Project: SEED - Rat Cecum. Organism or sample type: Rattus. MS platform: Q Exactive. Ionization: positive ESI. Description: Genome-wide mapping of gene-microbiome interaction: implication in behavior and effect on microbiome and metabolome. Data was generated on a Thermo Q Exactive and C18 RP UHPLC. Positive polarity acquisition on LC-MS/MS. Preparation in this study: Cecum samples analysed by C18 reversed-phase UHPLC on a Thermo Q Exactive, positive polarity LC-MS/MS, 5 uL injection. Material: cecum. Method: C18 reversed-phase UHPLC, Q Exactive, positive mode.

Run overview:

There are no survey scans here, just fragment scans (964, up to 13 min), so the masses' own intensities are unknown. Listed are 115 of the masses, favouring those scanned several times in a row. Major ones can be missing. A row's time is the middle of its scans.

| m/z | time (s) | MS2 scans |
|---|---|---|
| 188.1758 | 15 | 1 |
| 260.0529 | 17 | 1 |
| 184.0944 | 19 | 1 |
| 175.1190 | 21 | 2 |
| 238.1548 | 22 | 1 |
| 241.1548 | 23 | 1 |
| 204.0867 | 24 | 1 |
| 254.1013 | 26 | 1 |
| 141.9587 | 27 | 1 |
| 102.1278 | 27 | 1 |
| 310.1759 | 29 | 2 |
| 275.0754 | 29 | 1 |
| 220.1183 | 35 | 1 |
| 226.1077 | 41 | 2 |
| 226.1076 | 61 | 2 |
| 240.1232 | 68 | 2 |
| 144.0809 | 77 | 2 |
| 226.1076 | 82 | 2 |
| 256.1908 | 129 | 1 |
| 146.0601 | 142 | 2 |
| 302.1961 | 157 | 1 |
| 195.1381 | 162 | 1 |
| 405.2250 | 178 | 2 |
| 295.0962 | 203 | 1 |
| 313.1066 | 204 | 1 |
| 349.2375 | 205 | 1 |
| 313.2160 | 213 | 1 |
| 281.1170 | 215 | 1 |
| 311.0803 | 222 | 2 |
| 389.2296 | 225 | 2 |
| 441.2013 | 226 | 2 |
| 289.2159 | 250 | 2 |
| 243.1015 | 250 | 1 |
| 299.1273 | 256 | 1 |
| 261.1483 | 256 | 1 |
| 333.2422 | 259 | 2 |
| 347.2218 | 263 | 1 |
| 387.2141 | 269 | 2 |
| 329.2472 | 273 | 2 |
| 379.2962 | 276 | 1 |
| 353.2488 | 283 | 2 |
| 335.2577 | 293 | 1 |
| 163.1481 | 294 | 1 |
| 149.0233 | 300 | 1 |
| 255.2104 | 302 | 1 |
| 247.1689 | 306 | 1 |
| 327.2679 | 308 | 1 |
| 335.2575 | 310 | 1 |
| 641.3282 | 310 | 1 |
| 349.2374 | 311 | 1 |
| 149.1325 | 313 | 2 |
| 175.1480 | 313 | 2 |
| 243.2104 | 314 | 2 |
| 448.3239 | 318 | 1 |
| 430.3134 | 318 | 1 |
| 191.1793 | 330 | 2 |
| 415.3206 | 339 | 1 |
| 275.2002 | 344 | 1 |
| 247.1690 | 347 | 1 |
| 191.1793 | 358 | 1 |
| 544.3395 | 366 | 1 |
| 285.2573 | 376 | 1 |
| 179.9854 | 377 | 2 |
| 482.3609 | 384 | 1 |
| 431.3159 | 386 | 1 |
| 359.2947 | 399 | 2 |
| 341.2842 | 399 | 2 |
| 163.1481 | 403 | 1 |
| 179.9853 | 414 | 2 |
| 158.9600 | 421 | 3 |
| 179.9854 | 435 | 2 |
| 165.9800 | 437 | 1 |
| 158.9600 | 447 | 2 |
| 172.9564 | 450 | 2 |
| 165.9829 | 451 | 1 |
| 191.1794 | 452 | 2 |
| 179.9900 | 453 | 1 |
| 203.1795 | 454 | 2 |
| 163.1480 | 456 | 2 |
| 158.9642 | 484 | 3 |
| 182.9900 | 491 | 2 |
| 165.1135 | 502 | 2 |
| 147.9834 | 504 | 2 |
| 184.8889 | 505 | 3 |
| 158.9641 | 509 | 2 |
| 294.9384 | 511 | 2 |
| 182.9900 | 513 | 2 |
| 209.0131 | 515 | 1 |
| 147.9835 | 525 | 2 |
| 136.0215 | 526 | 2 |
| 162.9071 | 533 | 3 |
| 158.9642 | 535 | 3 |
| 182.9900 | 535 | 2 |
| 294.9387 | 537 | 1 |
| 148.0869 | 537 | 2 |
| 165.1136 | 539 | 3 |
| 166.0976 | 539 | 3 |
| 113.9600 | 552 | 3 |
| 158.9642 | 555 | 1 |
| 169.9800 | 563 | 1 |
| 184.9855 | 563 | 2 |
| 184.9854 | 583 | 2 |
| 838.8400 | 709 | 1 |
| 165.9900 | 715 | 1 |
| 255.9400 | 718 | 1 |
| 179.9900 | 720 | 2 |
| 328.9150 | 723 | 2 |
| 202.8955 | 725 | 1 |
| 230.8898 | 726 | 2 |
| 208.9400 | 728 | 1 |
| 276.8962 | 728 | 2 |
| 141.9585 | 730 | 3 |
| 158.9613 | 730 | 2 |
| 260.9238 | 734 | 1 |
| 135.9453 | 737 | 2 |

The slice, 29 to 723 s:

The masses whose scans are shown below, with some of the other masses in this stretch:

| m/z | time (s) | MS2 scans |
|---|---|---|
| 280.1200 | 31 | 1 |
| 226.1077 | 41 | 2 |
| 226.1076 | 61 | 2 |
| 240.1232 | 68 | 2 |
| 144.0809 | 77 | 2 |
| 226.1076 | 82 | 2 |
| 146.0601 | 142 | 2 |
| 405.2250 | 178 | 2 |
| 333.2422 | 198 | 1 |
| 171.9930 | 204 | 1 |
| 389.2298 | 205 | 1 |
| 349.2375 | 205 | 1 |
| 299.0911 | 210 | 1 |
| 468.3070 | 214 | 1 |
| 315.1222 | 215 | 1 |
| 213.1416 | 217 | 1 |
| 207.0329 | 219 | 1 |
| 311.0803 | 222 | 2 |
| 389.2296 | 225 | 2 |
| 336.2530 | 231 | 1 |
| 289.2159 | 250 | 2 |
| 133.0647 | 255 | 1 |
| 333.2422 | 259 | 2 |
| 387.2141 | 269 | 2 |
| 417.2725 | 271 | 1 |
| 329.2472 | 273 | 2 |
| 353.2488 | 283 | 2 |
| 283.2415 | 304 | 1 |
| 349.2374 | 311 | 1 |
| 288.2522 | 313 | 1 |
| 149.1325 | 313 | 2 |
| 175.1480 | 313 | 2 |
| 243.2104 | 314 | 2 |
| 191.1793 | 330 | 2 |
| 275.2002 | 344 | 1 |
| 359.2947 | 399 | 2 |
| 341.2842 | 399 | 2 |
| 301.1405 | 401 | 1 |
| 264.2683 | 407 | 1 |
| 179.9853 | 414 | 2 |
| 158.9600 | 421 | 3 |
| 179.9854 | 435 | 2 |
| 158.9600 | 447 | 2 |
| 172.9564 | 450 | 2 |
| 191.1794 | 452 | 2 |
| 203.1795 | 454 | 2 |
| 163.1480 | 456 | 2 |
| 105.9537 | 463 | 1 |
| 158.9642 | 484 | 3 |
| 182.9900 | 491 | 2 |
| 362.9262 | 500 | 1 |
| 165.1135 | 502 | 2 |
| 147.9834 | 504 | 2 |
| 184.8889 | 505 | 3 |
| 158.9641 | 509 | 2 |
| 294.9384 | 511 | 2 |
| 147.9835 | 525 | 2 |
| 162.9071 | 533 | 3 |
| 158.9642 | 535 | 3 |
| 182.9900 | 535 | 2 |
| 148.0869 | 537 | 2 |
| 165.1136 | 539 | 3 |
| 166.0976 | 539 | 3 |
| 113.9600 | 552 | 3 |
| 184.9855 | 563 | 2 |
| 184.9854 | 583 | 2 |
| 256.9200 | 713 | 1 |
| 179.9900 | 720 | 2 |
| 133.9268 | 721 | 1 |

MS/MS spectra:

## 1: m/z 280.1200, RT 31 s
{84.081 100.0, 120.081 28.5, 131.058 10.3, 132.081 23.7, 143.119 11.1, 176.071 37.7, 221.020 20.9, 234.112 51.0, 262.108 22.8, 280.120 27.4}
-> Tentative composition C14H18NO5+. (p = 0.73).
Peak assignments:
m/z 84.081 C5H10N+ (loss of C9H8O5)
m/z 120.081 C8H10N+ (loss of C6H8O5)
m/z 132.081 C9H10N+ (loss of C5H8O5)
m/z 176.071 C10H10NO2+ (loss of C4H8O3)
m/z 234.112 C13H16NO3+ (loss of CH2O2)
m/z 280.120 C14H18NO5+ precursor

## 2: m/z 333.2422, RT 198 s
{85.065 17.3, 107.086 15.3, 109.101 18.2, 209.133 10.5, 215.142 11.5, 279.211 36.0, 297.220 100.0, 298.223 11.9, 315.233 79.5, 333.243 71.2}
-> Ion C21H33O3+, likely [M+H]+ of C21H32O3; structure open. (p = 0.91).
Peak assignments:
m/z 85.065 C5H9O+
m/z 107.086 C8H11+
m/z 109.101 C8H13+
m/z 215.142 C15H19O+ (loss of C6H14O2)
m/z 279.211 C21H27+ (loss of 3 H2O)
m/z 315.233 C21H31O2+ (loss of H2O)
m/z 333.243 C21H33O3+ precursor
Candidates for C21H32O3 [M+H]+, with the chance of each:
CC(=O)C1CCC2C3CC(=O)C4CC(O)CCC4(C)C3CCC12C: 0.15
Alfaxalone, CC(=O)C1CCC2C3CCC4CC(O)CCC4(C)C3C(=O)CC12C: 0.12
7alpha-hydroxypregnenolone, CC(=O)C1CCC2C3C(O)C=C4CC(O)CCC4(C)C3CCC12C: 0.06
CC(=O)C1CCC2C3CC=C4CC(O)C(O)CC4(C)C3CCC12C: 0.03
not listed: 0.64

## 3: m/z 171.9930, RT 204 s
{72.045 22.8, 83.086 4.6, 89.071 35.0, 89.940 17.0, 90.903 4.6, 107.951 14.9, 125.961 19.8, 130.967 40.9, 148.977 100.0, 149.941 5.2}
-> Likely inorganic or metal-containing ion. (p = 0.80)

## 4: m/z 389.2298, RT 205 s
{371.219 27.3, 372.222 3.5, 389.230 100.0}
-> Tentative composition C21H34NaO5+. (p = 0.68).
Peak assignments:
m/z 371.219 C21H32NaO4+ (loss of H2O)
m/z 389.230 C21H34NaO5+ precursor
Candidates for C21H34O5 [M+Na]+, with the chance of each:
Arbaprostil, CCCCCC(C)(O)C=CC1C(O)CC(=O)C1CC=CCCCC(=O)O: 0.44
15(R)-15-methyl Prostaglandin D2, CCCCCC(C)(O)C=CC1C(=O)CC(O)C1CC=CCCCC(=O)O: 0.04
CCCCC(C)C(O)C=CC1C(O)CC(=O)C1CC=CCCCC(=O)O: 0.03
not listed: 0.49

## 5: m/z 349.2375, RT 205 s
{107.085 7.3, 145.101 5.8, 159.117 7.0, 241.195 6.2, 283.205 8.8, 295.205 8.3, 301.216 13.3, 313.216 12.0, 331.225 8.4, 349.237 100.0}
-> [M+H]+ of C21H32O4; best candidate, uncertain: Alfadolone, CC12CC(=O)C3C(CCC4CC(O)CCC43C)C1CCC2C(=O)CO. (p = 0.61).
Peak assignments:
m/z 107.085 C8H11+
m/z 145.101 C11H13+
m/z 159.117 C12H15+ (loss of C9H18O4)
m/z 241.195 C18H25+ (loss of C3H8O4)
m/z 283.205 C20H27O+
m/z 295.205 C21H27O+ (loss of 3 H2O)
m/z 301.216 C20H29O2+ (loss of CH4O2)
m/z 313.216 C21H29O2+ (loss of 2 H2O)
m/z 349.237 C21H33O4+ precursor
Candidates for C21H32O4 [M+H]+, with the chance of each:
Alfadolone, CC12CC(=O)C3C(CCC4CC(O)CCC43C)C1CCC2C(=O)CO: 0.61
CC(=O)C1(O)CCC2C3CCC4CC(O)CCC4(C)C3C(=O)CC21C: 0.07
CC12CCCCC1CCC1C2C2CC3(C(O)O2)C(C(=O)CO)CCC13: 0.05
CC12CCC(O)CC1CCC1C2C(=O)CC2(C)C1CCC(=O)C2(C)O: 0.04
not listed: 0.23

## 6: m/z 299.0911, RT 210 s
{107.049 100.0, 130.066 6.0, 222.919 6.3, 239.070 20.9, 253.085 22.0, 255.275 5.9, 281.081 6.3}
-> Ion C17H15O5+, likely [M+H]+ of C17H14O5; structure open. (p = 0.86).
Peak assignments:
m/z 107.049 C7H7O+ (loss of C10H8O4)
m/z 239.070 C15H11O3+ (loss of C2H4O2)
m/z 253.085 C16H13O3+ (loss of CH2O2)
m/z 281.081 C17H13O4+ (loss of H2O)
Candidates for C17H14O5 [M+H]+, with the chance of each:
O=C1C=C(c2ccc(O)cc2O)C(Cc2ccc(O)cc2)O1: 0.49
O=C(O)C=C1c2ccc(O)cc2OC1Cc1ccc(O)cc1: 0.04
O=C1OC(Cc2ccc(O)cc2)C(c2ccc(O)cc2)=C1O: 0.03
not listed: 0.44

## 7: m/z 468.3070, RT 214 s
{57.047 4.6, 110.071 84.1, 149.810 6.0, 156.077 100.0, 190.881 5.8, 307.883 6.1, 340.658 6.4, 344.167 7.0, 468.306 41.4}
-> Tentative composition C24H42N3O6+. (p = 0.65).
Peak assignments:
m/z 110.071 C5H8N3+
m/z 156.077 C6H10N3O2+
m/z 468.306 C24H42N3O6+ precursor

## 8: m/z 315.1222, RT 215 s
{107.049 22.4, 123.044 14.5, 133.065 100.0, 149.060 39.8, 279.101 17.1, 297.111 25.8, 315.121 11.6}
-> Ion C18H19O5+, likely [M+H]+ of C18H18O5; structure open. (p = 0.98).
Peak assignments:
m/z 107.049 C7H7O+
m/z 123.044 C7H7O2+ (loss of C11H12O3)
m/z 133.065 C9H9O+ (loss of C9H10O4)
m/z 149.060 C9H9O2+ (loss of C9H10O3)
m/z 279.101 C18H15O3+ (loss of 2 H2O)
m/z 315.121 C18H19O5+ precursor
Candidates for C18H18O5 [M+H]+, with the chance of each:
5-Hydroxyenterolactone, O=C1OCC(Cc2cccc(O)c2)C1Cc1cc(O)cc(O)c1: 0.26
4'-Hydroxyenterolactone, O=C1OCC(Cc2ccc(O)c(O)c2)C1Cc1cccc(O)c1: 0.10
4-Hydroxyenterolactone, O=C1OCC(Cc2cccc(O)c2)C1Cc1ccc(O)c(O)c1: 0.08
6'-Hydroxyenterolactone, O=C1OCC(Cc2cc(O)ccc2O)C1Cc1cccc(O)c1: 0.04
6-Hydroxyenterolactone, O=C1OCC(Cc2cccc(O)c2)C1Cc1cc(O)ccc1O: 0.04
not listed: 0.48

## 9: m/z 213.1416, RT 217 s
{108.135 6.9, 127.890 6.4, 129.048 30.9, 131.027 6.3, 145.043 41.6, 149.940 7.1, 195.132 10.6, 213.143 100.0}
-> Likely inorganic or metal-containing ion. A better scan would help confirm this. (p = 0.78)

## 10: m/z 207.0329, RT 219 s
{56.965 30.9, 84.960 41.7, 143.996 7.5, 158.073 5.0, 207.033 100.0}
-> Likely inorganic or metal-containing ion. (p = 0.80)

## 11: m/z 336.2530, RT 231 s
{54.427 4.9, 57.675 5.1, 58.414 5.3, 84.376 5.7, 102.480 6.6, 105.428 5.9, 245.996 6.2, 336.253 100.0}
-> Tentative composition C20H34NO3+. A better scan would help confirm this.

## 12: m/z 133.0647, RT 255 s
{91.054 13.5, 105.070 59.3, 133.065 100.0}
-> Ion C9H9O+, likely [M+H]+ of C9H8O; structure open. (p = 0.84).
Peak assignments:
m/z 91.054 C7H7+ (loss of C2H2O)
m/z 105.070 C8H9+ (loss of CO)
m/z 133.065 C9H9O+ precursor

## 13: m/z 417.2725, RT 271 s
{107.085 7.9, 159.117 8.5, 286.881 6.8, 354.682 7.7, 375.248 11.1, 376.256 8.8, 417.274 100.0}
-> Composition C22H38N2NaO4+; not identified further. Another ion of the same compound would help confirm this.

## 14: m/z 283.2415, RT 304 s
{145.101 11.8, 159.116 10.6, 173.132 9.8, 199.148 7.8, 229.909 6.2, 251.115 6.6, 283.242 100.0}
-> Tentative composition C21H31+. (p = 0.85).
Peak assignments:
m/z 145.101 C11H13+ (loss of C10H18)
m/z 159.116 C12H15+ (loss of C9H16)
m/z 173.132 C13H17+ (loss of C8H14)
m/z 199.148 C15H19+ (loss of C6H12)
m/z 283.242 C21H31+ precursor

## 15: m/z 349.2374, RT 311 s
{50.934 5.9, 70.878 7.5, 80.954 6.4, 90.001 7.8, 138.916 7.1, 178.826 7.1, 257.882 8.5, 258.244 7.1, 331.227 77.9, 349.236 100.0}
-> Ion C21H33O4+, likely [M+H]+ of C21H32O4; structure open. (p = 0.82).
Peak assignments:
m/z 331.227 C21H31O3+ (loss of H2O)
m/z 349.236 C21H33O4+ precursor

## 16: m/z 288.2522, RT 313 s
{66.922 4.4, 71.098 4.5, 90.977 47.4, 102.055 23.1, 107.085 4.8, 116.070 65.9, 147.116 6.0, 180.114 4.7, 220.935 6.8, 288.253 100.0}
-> Likely 2-(dodecylamino)-3-hydroxybutanoic acid, CCCCCCCCCCCCNC(C(=O)O)C(C)O or a close isomer (C16H33NO3, [M+H]+). (p = 0.78).
Peak assignments:
m/z 102.055 C4H8NO2+ (loss of C12H26O)
m/z 107.085 C8H11+
m/z 116.070 C5H10NO2+ (loss of C11H24O)
m/z 147.116 C11H15+
m/z 288.253 C16H34NO3+ precursor
Candidates for C16H33NO3 [M+H]+, with the chance of each:
2-(dodecylamino)-3-hydroxybutanoic acid, CCCCCCCCCCCCNC(C(=O)O)C(C)O: 0.34
3-[2-hydroxydodecyl(methyl)amino]propanoic acid, CCCCCCCCCCC(O)CN(C)CCC(=O)O: 0.06
not listed: 0.60

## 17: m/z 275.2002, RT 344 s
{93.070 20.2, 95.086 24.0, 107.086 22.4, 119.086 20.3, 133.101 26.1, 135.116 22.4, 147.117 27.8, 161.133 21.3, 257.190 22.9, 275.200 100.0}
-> Composition C18H27O2+; not identified further. A better scan would help confirm this. (p = 0.96).
Peak assignments:
m/z 93.070 C7H9+ (loss of C11H18O2)
m/z 95.086 C7H11+ (loss of C11H16O2)
m/z 107.086 C8H11+ (loss of C10H16O2)
m/z 119.086 C9H11+ (loss of C9H16O2)
m/z 133.101 C10H13+ (loss of C8H14O2)
m/z 135.116 C10H15+ (loss of C8H12O2)
m/z 147.117 C11H15+ (loss of C7H12O2)
m/z 161.133 C12H17+ (loss of C6H10O2)
m/z 257.190 C18H25O+ (loss of H2O)
m/z 275.200 C18H27O2+ precursor

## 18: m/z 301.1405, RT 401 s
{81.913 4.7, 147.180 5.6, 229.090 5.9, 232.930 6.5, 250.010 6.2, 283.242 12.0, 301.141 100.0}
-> Composition C16H22NaO4+; not identified further. Another ion of the same compound would help confirm this.

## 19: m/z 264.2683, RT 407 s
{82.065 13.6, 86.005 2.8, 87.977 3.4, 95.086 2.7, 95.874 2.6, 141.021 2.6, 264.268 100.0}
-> Tentative composition C18H34N+. (p = 0.83).
Peak assignments:
m/z 82.065 C5H8N+ (loss of C13H26)
m/z 95.086 C7H11+ (loss of C11H23N)
m/z 264.268 C18H34N+ precursor

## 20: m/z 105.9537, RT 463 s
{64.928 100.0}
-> Likely inorganic or metal-containing ion. (p = 0.80)

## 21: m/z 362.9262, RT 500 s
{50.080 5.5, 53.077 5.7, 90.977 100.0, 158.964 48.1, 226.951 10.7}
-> Likely salt cluster ion. (p = 0.80)

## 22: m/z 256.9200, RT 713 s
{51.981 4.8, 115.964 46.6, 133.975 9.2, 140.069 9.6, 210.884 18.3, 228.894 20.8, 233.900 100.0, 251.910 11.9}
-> Likely inorganic or metal-containing ion. (p = 0.80)

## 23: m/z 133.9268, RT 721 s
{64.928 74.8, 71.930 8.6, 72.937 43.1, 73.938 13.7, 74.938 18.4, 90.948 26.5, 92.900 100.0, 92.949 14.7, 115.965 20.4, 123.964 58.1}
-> Likely inorganic or metal-containing ion. (p = 0.80)

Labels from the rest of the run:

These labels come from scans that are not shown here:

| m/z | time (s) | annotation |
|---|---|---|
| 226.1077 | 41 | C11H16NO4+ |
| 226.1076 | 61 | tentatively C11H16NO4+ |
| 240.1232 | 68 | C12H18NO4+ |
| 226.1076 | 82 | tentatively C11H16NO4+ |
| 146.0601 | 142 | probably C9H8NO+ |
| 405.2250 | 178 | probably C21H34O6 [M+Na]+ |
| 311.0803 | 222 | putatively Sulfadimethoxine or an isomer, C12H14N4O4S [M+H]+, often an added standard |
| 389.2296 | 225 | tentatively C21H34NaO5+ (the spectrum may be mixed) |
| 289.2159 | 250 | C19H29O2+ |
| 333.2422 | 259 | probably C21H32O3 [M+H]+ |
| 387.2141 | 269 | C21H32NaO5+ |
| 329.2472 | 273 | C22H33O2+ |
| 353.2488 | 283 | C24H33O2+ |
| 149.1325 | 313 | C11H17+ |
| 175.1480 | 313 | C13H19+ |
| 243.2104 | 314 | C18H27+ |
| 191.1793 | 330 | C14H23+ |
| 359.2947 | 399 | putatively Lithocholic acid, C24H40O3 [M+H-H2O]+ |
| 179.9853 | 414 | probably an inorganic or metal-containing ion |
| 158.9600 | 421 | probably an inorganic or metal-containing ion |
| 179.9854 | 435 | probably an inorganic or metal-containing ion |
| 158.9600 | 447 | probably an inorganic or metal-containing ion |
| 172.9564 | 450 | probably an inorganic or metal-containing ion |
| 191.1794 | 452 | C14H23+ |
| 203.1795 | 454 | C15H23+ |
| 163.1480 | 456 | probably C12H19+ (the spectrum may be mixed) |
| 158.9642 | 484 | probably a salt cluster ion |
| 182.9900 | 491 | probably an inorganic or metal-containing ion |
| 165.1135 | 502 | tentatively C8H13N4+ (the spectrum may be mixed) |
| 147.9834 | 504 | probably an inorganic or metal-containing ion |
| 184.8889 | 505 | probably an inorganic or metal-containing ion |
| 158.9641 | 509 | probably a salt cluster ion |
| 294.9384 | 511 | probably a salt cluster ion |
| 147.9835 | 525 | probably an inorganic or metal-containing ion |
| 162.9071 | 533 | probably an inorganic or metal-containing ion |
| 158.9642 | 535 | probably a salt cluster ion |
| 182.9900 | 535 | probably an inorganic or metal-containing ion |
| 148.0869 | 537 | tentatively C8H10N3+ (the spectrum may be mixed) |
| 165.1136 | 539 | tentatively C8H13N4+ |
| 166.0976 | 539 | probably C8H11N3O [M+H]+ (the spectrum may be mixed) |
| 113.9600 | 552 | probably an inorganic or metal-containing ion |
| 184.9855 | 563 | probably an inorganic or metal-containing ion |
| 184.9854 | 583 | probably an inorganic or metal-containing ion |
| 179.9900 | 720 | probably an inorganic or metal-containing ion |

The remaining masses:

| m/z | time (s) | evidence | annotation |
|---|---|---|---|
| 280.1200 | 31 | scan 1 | tentatively C14H18NO5+ |
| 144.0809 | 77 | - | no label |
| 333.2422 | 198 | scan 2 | probably C21H32O3 [M+H]+ |
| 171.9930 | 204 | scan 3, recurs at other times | probably an inorganic or metal-containing ion (perhaps background, or a peak's tail) |
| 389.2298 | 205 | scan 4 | tentatively C21H34NaO5+ |
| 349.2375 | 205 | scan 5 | tentatively Alfadolone, C21H32O4 [M+H]+ |
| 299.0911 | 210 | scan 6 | probably C17H14O5 [M+H]+ |
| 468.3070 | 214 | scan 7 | tentatively C24H42N3O6+ |
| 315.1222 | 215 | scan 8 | probably C18H18O5 [M+H]+ |
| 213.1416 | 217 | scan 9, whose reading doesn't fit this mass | no label |
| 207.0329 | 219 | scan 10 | probably an inorganic or metal-containing ion |
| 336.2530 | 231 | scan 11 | tentatively C20H34NO3+ |
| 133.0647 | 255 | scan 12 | probably C9H8O [M+H]+ |
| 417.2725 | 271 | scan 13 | probably C22H38N2NaO4+ |
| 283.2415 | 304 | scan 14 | tentatively C21H31+ |
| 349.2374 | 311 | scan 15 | probably C21H32O4 [M+H]+ |
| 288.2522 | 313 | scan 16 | likely 2-(dodecylamino)-3-hydroxybutanoic acid or an isomer, C16H33NO3 [M+H]+ |
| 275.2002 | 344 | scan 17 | probably C18H27O2+ |
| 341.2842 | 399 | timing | probably [M+H-2H2O]+ of the molecule that gives 359.2947 (putatively Lithocholic acid) |
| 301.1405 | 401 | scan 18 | probably C16H22NaO4+ |
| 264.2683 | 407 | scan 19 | tentatively C18H34N+ |
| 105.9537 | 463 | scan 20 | probably an inorganic or metal-containing ion |
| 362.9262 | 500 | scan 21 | probably a salt cluster ion |
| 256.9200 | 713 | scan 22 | probably an inorganic or metal-containing ion |
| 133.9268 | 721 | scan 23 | probably an inorganic or metal-containing ion |

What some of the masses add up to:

- At 399 s, 2 masses probably come from one molecule, putatively Lithocholic acid (C24H40O3): 359.2947 [M+H-H2O]+ and 341.2842 [M+H-2H2O]+.